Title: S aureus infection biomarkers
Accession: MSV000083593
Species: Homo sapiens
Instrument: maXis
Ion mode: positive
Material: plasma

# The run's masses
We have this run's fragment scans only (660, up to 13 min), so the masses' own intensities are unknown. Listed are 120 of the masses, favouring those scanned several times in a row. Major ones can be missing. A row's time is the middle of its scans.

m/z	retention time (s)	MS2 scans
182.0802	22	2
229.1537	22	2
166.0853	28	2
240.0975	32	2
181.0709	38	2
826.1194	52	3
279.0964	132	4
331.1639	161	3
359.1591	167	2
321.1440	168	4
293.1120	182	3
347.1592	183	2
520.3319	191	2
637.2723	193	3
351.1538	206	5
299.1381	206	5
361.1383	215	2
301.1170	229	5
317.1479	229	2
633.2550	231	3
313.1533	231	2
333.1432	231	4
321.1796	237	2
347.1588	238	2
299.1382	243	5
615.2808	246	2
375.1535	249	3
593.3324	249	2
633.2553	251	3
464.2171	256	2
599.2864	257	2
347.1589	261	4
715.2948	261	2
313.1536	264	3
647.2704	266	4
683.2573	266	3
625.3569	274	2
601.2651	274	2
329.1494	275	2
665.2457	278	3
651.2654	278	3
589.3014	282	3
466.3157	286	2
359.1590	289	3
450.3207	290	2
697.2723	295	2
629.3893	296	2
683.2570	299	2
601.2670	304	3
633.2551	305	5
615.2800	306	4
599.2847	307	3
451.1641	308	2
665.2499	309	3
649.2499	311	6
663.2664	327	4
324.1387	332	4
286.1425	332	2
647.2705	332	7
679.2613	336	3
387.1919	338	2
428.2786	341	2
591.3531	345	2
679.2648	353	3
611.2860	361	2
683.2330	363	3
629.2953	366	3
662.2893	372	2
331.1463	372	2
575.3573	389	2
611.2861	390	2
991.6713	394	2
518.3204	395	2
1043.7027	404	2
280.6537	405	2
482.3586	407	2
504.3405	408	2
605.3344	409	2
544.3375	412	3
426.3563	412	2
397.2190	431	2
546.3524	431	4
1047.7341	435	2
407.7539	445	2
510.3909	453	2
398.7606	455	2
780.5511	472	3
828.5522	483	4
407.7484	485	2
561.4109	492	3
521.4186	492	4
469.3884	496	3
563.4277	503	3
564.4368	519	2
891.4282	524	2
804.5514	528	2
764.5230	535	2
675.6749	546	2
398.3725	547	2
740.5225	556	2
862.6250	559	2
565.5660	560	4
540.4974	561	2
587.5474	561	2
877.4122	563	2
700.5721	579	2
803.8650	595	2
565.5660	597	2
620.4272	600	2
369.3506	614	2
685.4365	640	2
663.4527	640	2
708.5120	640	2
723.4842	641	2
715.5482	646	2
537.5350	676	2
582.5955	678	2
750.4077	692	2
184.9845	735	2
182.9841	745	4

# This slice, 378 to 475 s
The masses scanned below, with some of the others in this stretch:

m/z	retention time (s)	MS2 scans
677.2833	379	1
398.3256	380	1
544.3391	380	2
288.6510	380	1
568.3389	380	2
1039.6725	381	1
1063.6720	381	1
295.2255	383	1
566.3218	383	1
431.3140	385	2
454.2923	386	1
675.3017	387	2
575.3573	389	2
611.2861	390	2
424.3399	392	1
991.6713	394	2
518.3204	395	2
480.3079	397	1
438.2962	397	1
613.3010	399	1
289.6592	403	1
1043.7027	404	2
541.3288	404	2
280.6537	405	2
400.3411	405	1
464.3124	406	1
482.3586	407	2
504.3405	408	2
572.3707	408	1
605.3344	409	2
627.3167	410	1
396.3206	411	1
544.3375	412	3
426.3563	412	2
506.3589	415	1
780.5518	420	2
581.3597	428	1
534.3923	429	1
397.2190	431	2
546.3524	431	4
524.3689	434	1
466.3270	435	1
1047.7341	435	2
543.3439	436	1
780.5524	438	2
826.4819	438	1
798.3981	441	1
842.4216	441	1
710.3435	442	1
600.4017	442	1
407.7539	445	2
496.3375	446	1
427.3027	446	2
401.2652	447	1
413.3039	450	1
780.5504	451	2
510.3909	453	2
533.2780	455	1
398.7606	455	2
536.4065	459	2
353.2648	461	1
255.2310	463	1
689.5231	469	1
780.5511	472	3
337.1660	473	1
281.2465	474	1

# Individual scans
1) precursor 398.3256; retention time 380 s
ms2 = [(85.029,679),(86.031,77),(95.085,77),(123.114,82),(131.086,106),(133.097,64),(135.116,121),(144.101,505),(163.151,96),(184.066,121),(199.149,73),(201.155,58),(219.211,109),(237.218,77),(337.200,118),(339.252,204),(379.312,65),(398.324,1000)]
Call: [M+H]+ of CAR 16:1, C23H43NO4 (rule-based lipid annotation).
Peak assignments:
  398.324 precursor
  339.252 C20H35O4+ loss of C3H9N
  219.211 C16H27+
  144.101 C7H14NO2+
  135.116 C10H15+
  131.086 C10H11+
  95.085 C7H11+
  85.029 C4H5O2+

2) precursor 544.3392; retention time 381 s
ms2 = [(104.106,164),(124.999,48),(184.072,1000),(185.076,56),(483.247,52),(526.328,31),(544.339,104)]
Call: LPC 20:4, C28H50NO7P, [M+H]+; lysophosphatidylcholine by its class-specific fragments.
Peak assignments:
  544.339 precursor
  184.072 C5H15NO4P+
  124.999 C2H6O4P+
  104.106 C5H14NO+

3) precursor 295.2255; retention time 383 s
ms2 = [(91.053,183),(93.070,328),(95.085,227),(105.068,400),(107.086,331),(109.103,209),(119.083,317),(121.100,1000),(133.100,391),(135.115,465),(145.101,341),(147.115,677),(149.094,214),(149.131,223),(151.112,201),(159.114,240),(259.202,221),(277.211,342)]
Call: The ion is C18H31O3+. Estimated probability 1.00.
Peak assignments:
  151.112 C10H15O+
  149.131 C11H17+
  149.094 C10H13O+
  147.115 C11H15+
  145.101 C11H13+
  133.100 C10H13+
  121.100 C9H13+
  107.086 C8H11+
  95.085 C7H11+
  93.070 C7H9+
  91.053 C7H7+

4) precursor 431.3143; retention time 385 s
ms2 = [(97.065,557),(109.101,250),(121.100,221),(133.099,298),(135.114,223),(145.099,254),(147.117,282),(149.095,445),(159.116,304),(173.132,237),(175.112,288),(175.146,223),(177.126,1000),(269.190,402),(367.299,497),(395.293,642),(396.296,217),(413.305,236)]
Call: Best structure, with high confidence: CC(CCCC(C)C1CCC2C3C(O)CC4=CC(=O)CCC4(C)C3CCC12C)C(=O)O (C27H42O4, [M+H]+). Estimated probability 0.92. Class: Steroids and steroid derivatives.
Peak assignments:
  413.305 C27H41O3+ loss of H2O
  395.293 C27H39O2+ loss of 2 H2O
  367.299 C26H39O+ loss of CH2O2 + H2O
  269.190 C19H25O+
  177.126 C12H17O+
  175.146 C13H19+
  175.112 C12H15O+
  173.132 C13H17+
  159.116 C12H15+
  149.095 C10H13O+
  147.117 C11H15+
  145.099 C11H13+
  133.099 C10H13+
  121.100 C9H13+
  109.101 C8H13+
  97.065 C6H9O+
Ranked candidates for C27H42O4 [M+H]+:
  0.92 CC(CCCC(C)C1CCC2C3C(O)CC4=CC(=O)CCC4(C)C3CCC12C)C(=O)O
  0.08 not listed

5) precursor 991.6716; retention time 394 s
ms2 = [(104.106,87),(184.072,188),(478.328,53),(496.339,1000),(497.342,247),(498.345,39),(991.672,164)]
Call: The ion is C48H101N2O14P2+. Estimated probability 0.98. Class: Glycerophospholipids.
Peak assignments:
  991.672 precursor
  184.072 C5H15NO4P+
  104.106 C5H14NO+

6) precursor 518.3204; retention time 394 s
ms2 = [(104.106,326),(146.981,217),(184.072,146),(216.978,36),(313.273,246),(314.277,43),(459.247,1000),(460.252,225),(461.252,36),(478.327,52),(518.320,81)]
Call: Level 3: C24H50NO7P | [M+Na]+ | LPC 16:0 or isomer. (lysophosphatidylcholine).
Peak assignments:
  518.320 precursor
  459.247 C21H41NaO7P+ loss of C3H9N
  313.273 C19H37O3+
  146.981 C2H5NaO4P+
  104.106 C5H14NO+

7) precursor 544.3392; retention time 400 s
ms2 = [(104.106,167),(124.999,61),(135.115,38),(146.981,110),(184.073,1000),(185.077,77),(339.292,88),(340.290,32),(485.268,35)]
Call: The ion is C26H52NNaO7P+. Estimated probability 0.95. Class: Glycerophospholipids.
Peak assignments:
  146.981 C2H5NaO4P+
  104.106 C5H14NO+

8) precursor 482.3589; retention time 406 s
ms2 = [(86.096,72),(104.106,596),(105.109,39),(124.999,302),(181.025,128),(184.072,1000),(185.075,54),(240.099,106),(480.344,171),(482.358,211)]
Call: Tentative: LPC O-16:0 (C24H52NO6P, [M+H]+). Branching and the place of the chain on the backbone are not determined. Class: ether lysophosphatidylcholine.
Peak assignments:
  482.358 precursor
  184.072 C5H15NO4P+
  181.025 C5H10O5P+
  124.999 C2H6O4P+
  104.106 C5H14NO+

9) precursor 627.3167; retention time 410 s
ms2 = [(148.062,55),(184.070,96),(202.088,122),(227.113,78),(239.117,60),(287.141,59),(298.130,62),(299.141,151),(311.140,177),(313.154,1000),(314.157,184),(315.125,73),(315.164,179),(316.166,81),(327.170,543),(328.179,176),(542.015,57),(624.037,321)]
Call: Likely formula C36H42N4O6 ([M+H]+, ion C36H43N4O6+). Estimated probability 0.76. Class: Tetrapyrroles and derivatives. A better scan would help confirm this.
Peak assignments:
  328.179 C22H22N3+
  327.170 C19H23N2O3+
  315.164 C13H23N4O5+
  315.125 C19H15N4O+
  299.141 C22H19O+
  287.141 C21H19O+
  239.117 C15H15N2O+
  227.113 C9H15N4O3+
  184.070 C7H10N3O3+

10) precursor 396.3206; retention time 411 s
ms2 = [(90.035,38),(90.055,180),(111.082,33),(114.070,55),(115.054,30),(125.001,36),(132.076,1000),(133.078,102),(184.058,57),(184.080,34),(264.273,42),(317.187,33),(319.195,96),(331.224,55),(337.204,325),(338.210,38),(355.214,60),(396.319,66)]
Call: Likely formula C22H41N3O3 ([M+H]+, ion C22H42N3O3+). Estimated probability 0.91. Class: Carboxylic acids and derivatives. A better scan would help confirm this.
Peak assignments:
  396.319 precursor
  132.076 C4H10N3O2+
  90.055 C3H8NO2+

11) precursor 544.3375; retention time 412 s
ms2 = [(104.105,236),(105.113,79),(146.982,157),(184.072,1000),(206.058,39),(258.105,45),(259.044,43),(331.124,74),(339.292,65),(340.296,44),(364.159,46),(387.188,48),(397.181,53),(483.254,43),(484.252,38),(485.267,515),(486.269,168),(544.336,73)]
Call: The ion is C26H52NNaO7P+. Estimated probability 0.95. Class: Glycerophospholipids.
Peak assignments:
  544.336 precursor
  387.188 C17H33NaO6P+
  331.124 C13H25NaO6P+
  146.982 C2H5NaO4P+
  104.105 C5H14NO+

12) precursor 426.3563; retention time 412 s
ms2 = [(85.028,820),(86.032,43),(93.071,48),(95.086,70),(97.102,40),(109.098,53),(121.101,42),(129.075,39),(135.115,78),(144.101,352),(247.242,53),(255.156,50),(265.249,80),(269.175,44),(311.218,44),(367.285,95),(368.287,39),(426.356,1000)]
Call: Fragments are those of a acylcarnitine. Mass fits CAR 18:1, C25H47NO4, as [M+H]+.
Peak assignments:
  426.356 precursor
  367.285 C22H39O4+ loss of C3H9N
  311.218 C18H31O4+
  269.175 C15H25O4+
  265.249 C18H33O+
  255.156 C14H23O4+
  247.242 C18H31+
  144.101 C7H14NO2+
  135.115 C10H15+
  121.101 C9H13+
  95.086 C7H11+
  85.028 C4H5O2+

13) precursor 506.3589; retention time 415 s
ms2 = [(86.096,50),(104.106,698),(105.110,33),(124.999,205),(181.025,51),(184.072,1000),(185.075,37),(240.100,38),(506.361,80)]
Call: A weak lead: LPC O-18:2, C26H52NO6P, [M+H]+. Estimated probability 0.51.
Peak assignments:
  506.361 precursor
  184.072 C5H15NO4P+
  181.025 C5H10O5P+
  124.999 C2H6O4P+
  104.106 C5H14NO+
  86.096 C5H12N+

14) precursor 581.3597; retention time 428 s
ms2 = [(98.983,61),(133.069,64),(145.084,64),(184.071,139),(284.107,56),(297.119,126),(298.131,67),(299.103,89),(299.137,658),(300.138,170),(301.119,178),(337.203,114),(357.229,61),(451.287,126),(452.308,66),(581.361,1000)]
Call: Tentative composition C32H54O7P+. This ion alone may not settle the call. Estimated probability 0.70.
Peak assignments:
  581.361 precursor
  299.137 C15H24O4P+
  98.983 H4O4P+

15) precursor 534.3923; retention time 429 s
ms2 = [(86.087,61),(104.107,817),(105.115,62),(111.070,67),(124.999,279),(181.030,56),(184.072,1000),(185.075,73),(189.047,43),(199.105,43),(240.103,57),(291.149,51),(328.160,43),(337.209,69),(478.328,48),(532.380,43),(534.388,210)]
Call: Likely formula C28H56NO6P ([M+H]+, ion C28H57NO6P+). Estimated probability 0.93. Class: Glycerophospholipids.
Peak assignments:
  534.388 precursor
  478.328 C24H49NO6P+ loss of C4H8
  184.072 C5H15NO4P+
  124.999 C2H6O4P+
  104.107 C5H14NO+

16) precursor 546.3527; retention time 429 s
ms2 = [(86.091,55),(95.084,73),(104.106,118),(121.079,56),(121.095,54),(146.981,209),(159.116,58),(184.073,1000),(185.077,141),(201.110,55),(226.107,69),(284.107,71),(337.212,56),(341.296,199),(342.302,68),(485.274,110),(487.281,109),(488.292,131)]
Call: The ion is C26H54NNaO7P+. Estimated probability 0.97. Class: Glycerophospholipids. This ion alone may not settle the call.
Peak assignments:
  487.281 C23H45NaO7P+ loss of C3H9N
  337.212 C16H34O5P+
  226.107 C11H16NO4+
  159.116 C12H15+
  146.981 C2H5NaO4P+
  104.106 C5H14NO+

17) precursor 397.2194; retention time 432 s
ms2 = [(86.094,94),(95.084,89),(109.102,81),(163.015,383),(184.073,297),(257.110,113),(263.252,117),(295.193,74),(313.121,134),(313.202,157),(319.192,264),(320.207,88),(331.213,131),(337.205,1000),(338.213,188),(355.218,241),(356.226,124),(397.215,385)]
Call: Tentative composition C21H33O7+. Some main peaks are unassigned, so the spectrum may be mixed.

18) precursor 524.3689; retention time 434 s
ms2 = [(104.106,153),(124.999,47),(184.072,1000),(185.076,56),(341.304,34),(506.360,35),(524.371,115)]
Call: LPC 18:0, C26H54NO7P, [M+H]+; lysophosphatidylcholine by its class-specific fragments.
Peak assignments:
  524.371 precursor
  184.072 C5H15NO4P+
  124.999 C2H6O4P+
  104.106 C5H14NO+

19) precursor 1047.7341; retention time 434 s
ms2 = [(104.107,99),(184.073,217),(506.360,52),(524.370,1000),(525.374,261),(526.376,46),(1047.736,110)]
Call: Elutes with scan 18, and together they fit one molecule, C26H54NO7P, as [M+H]+ there and [2M+H]+ here. The ion is then C52H109N2O14P2+.

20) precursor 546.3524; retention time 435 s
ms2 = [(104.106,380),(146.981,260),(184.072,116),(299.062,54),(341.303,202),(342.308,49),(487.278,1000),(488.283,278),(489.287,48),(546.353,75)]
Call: Elutes with scan 18, and together they fit one molecule, C26H54NO7P, as [M+H]+ there and [M+Na]+ here. Lipid LPC 18:0 (C26H54NO7P, [M+Na]+), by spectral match. (lysophosphatidylcholine).
Peak assignments:
  546.353 precursor
  487.278 C23H45NaO7P+ loss of C3H9N
  341.303 C21H41O3+
  146.981 C2H5NaO4P+
  104.106 C5H14NO+

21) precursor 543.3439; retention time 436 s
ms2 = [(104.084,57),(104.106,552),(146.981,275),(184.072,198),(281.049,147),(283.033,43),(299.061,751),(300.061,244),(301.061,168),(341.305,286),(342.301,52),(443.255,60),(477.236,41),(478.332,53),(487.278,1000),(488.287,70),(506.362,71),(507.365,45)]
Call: Neutral losses: C4H8 to 487.278. Small ions: 104.106 C5H14NO+. Possible markers: 104.106 (choline).

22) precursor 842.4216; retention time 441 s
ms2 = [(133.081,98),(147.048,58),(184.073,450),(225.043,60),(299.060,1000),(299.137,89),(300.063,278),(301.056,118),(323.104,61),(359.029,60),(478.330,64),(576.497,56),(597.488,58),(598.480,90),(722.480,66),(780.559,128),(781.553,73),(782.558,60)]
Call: Reads as siloxane background ion. Estimated probability 0.95.

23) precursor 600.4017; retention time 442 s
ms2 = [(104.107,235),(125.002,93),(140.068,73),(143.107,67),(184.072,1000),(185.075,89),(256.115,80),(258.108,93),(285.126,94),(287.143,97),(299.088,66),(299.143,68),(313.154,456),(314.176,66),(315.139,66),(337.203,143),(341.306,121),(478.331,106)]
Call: Lipid: LPC 24:4 (C32H58NO7P, [M+H]+).
Peak assignments:
  478.331 C31H44NO3+
  314.176 C19H24NO3+
  313.154 C16H26O4P+
  299.143 C22H19O+
  287.143 C21H19O+
  258.108 C8H21NO6P+
  184.072 C5H15NO4P+
  143.107 C8H15O2+
  104.107 C5H14NO+

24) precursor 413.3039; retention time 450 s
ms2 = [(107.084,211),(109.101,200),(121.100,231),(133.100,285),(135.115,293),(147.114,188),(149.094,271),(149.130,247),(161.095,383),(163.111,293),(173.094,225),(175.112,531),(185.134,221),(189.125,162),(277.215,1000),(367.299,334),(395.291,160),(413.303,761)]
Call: Likely formula C27H40O3 ([M+H]+, ion C27H41O3+). Estimated probability 0.89. Class: Steroids and steroid derivatives.
Peak assignments:
  413.303 precursor
  395.291 C27H39O2+ loss of H2O
  367.299 C26H39O+ loss of CH2O2
  277.215 C18H29O2+
  189.125 C13H17O+
  175.112 C12H15O+
  173.094 C12H13O+
  163.111 C11H15O+
  161.095 C11H13O+
  149.094 C10H13O+
  135.115 C10H15+
  133.100 C10H13+
  121.100 C9H13+
  109.101 C8H13+
  107.084 C8H11+
Ranked candidates for C27H40O3 [M+H]+:
  0.15 CC(CCCC(C)C1CCC2C3C=CC4=CC(=O)CCC4(C)C3CCC12C)C(=O)O (in silico)
  0.04 COC(=O)CCCCC(C)C1CCC2C3C=CC4=CC(=O)CCC4(C)C3CCC12C
  0.81 not listed

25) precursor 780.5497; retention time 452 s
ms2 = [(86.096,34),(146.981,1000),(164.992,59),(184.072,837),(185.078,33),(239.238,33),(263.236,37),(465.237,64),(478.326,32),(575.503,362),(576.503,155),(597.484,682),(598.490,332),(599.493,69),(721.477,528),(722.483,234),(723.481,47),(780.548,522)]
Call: Likely formula C42H80NO8P ([M+Na]+, ion C42H80NNaO8P+). Estimated probability 0.74. Class: Glycerophospholipids.
Peak assignments:
  780.548 precursor
  721.477 C39H71NaO8P+ loss of C3H9N
  465.237 C23H39NaO6P+
  164.992 C2H7NaO5P+
  146.981 C2H5NaO4P+

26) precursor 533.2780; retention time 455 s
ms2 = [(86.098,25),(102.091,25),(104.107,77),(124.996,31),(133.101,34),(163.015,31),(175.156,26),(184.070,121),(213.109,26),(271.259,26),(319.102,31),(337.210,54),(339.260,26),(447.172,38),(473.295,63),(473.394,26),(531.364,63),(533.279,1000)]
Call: Small ions: 133.101 C10H13+, 104.107 C5H14NO+. Possible markers: 104.107 (choline).

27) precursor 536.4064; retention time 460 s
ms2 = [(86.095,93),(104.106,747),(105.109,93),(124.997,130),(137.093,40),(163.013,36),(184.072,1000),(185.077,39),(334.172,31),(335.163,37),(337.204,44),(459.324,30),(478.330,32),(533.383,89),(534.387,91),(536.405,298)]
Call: A weak lead: LPC O-20:1, C28H58NO6P, [M+H]+. Estimated probability 0.54.
Peak assignments:
  536.405 precursor
  184.072 C5H15NO4P+
  104.106 C5H14NO+
  86.095 C5H12N+

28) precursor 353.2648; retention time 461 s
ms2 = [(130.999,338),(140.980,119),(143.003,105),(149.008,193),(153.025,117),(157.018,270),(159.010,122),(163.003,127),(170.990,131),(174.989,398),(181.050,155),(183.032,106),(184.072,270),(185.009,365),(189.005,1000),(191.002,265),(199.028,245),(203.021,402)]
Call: Tentative composition C19H38NaO4+. This ion alone may not settle the call. Some main peaks are unassigned, so the spectrum may be mixed.

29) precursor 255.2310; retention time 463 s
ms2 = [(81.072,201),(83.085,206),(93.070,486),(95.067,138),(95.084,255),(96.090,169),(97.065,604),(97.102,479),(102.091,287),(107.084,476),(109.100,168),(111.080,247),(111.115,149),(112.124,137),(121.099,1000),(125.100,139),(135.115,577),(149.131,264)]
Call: The ion is C16H31O2+. Estimated probability 1.00. Class: Fatty Acyls.
Peak assignments:
  121.099 C9H13+
  111.080 C7H11O+
  109.100 C8H13+
  107.084 C8H11+
  97.102 C7H13+
  97.065 C6H9O+
  95.084 C7H11+
  93.070 C7H9+
  83.085 C6H11+

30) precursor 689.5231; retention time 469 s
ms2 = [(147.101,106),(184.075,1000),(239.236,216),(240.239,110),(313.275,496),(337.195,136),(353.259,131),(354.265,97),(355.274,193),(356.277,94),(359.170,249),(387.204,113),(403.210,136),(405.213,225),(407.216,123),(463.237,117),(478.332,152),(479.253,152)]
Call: Tentative composition C37H74N2O7P+. A better scan would help confirm this. Estimated probability 0.70.
Peak assignments:
  407.216 C19H36O7P+
  405.213 C18H34N2O6P+
  359.170 C16H28N2O5P+
  239.236 C16H31O+
  184.075 C12H10NO+
  147.101 C7H15O3+

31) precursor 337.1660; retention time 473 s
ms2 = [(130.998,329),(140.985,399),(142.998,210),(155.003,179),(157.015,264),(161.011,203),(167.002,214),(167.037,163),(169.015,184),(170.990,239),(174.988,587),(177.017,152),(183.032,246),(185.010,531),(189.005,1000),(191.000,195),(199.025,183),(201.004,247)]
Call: Reads as metal adduct ion. Estimated probability 0.71.

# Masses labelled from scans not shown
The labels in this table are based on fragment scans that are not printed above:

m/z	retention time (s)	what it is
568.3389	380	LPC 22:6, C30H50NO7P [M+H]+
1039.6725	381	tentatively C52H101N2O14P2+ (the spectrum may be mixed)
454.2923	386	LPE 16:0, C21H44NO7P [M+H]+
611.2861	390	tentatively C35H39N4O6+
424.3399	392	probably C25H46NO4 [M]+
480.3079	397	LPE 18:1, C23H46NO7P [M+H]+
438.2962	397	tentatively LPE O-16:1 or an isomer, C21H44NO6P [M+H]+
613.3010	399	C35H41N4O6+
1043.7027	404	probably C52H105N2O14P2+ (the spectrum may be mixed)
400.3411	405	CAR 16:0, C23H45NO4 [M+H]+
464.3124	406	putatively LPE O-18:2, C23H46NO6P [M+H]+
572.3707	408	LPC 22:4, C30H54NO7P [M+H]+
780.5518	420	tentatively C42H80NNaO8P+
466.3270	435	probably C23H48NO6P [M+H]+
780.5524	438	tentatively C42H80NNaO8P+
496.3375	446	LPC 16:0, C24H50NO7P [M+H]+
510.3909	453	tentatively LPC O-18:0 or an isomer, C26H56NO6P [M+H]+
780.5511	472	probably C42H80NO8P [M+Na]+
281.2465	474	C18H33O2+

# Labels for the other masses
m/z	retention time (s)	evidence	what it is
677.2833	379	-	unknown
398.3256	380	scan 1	CAR 16:1, C23H43NO4 [M+H]+
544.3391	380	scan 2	LPC 20:4, C28H50NO7P [M+H]+
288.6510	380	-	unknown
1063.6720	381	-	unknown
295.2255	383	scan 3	C18H31O3+
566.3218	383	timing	probably [M+Na]+ of the molecule that gives 544.3391 (LPC 20:4)
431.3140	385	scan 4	CC(CCCC(C)C1CCC2C3C(O)CC4=CC(=O)CCC4(C)C3CCC12C)C(=O)O, C27H42O4 [M+H]+
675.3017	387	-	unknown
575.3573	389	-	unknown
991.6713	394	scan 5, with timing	probably [2M+H]+ of the molecule that gives 518.3204 (tentatively LPC 16:0 or an isomer)
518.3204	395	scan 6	tentatively LPC 16:0 or an isomer, C24H50NO7P [M+Na]+
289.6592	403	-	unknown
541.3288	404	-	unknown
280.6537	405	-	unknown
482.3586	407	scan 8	tentatively LPC O-16:0 or an isomer, C24H52NO6P [M+H]+
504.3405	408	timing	probably [M+Na]+ of the molecule that gives 482.3586 (tentatively LPC O-16:0 or an isomer)
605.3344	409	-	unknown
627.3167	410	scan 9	probably C36H42N4O6 [M+H]+
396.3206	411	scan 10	probably C22H41N3O3 [M+H]+
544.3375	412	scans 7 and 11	C26H52NNaO7P+
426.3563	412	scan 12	CAR 18:1, C25H47NO4 [M+H]+
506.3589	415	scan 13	tentatively LPC O-18:2, C26H52NO6P [M+H]+
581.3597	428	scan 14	tentatively C32H54O7P+
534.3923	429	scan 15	probably C28H56NO6P [M+H]+
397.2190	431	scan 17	tentatively C21H33O7+ (the spectrum may be mixed)
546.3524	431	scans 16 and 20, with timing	probably [M+Na]+ of the molecule that gives 524.3689 (LPC 18:0)
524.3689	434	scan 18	LPC 18:0, C26H54NO7P [M+H]+
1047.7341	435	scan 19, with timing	probably [2M+H]+ of the molecule that gives 524.3689 (LPC 18:0)
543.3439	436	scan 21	unknown
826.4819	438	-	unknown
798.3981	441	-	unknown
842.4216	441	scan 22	probably a siloxane background ion
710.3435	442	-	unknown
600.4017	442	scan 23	LPC 24:4, C32H58NO7P [M+H]+
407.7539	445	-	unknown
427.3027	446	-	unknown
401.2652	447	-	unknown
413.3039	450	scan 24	probably C27H40O3 [M+H]+
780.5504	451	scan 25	probably C42H80NO8P [M+Na]+
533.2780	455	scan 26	unknown
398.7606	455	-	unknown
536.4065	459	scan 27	tentatively LPC O-20:1, C28H58NO6P [M+H]+
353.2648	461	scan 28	tentatively C19H38NaO4+ (the spectrum may be mixed)
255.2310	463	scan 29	C16H31O2+
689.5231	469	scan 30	tentatively C37H74N2O7P+
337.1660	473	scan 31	probably a metal adduct ion

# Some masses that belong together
- At 380 s, 2 masses probably come from one molecule, LPC 20:4 (C28H50NO7P): 544.3391 [M+H]+ and 566.3218 [M+Na]+.
- At 395 s, 2 masses probably come from one molecule, tentatively LPC 16:0 or an isomer (C24H50NO7P): 518.3204 [M+Na]+ and 991.6713 [2M+H]+.
- At 407 s, 2 masses probably come from one molecule, tentatively LPC O-16:0 or an isomer (C24H52NO6P): 482.3586 [M+H]+ and 504.3405 [M+Na]+.
- At 434 s, 3 masses probably come from one molecule, LPC 18:0 (C26H54NO7P): 524.3689 [M+H]+, 546.3524 [M+Na]+ and 1047.7341 [2M+H]+.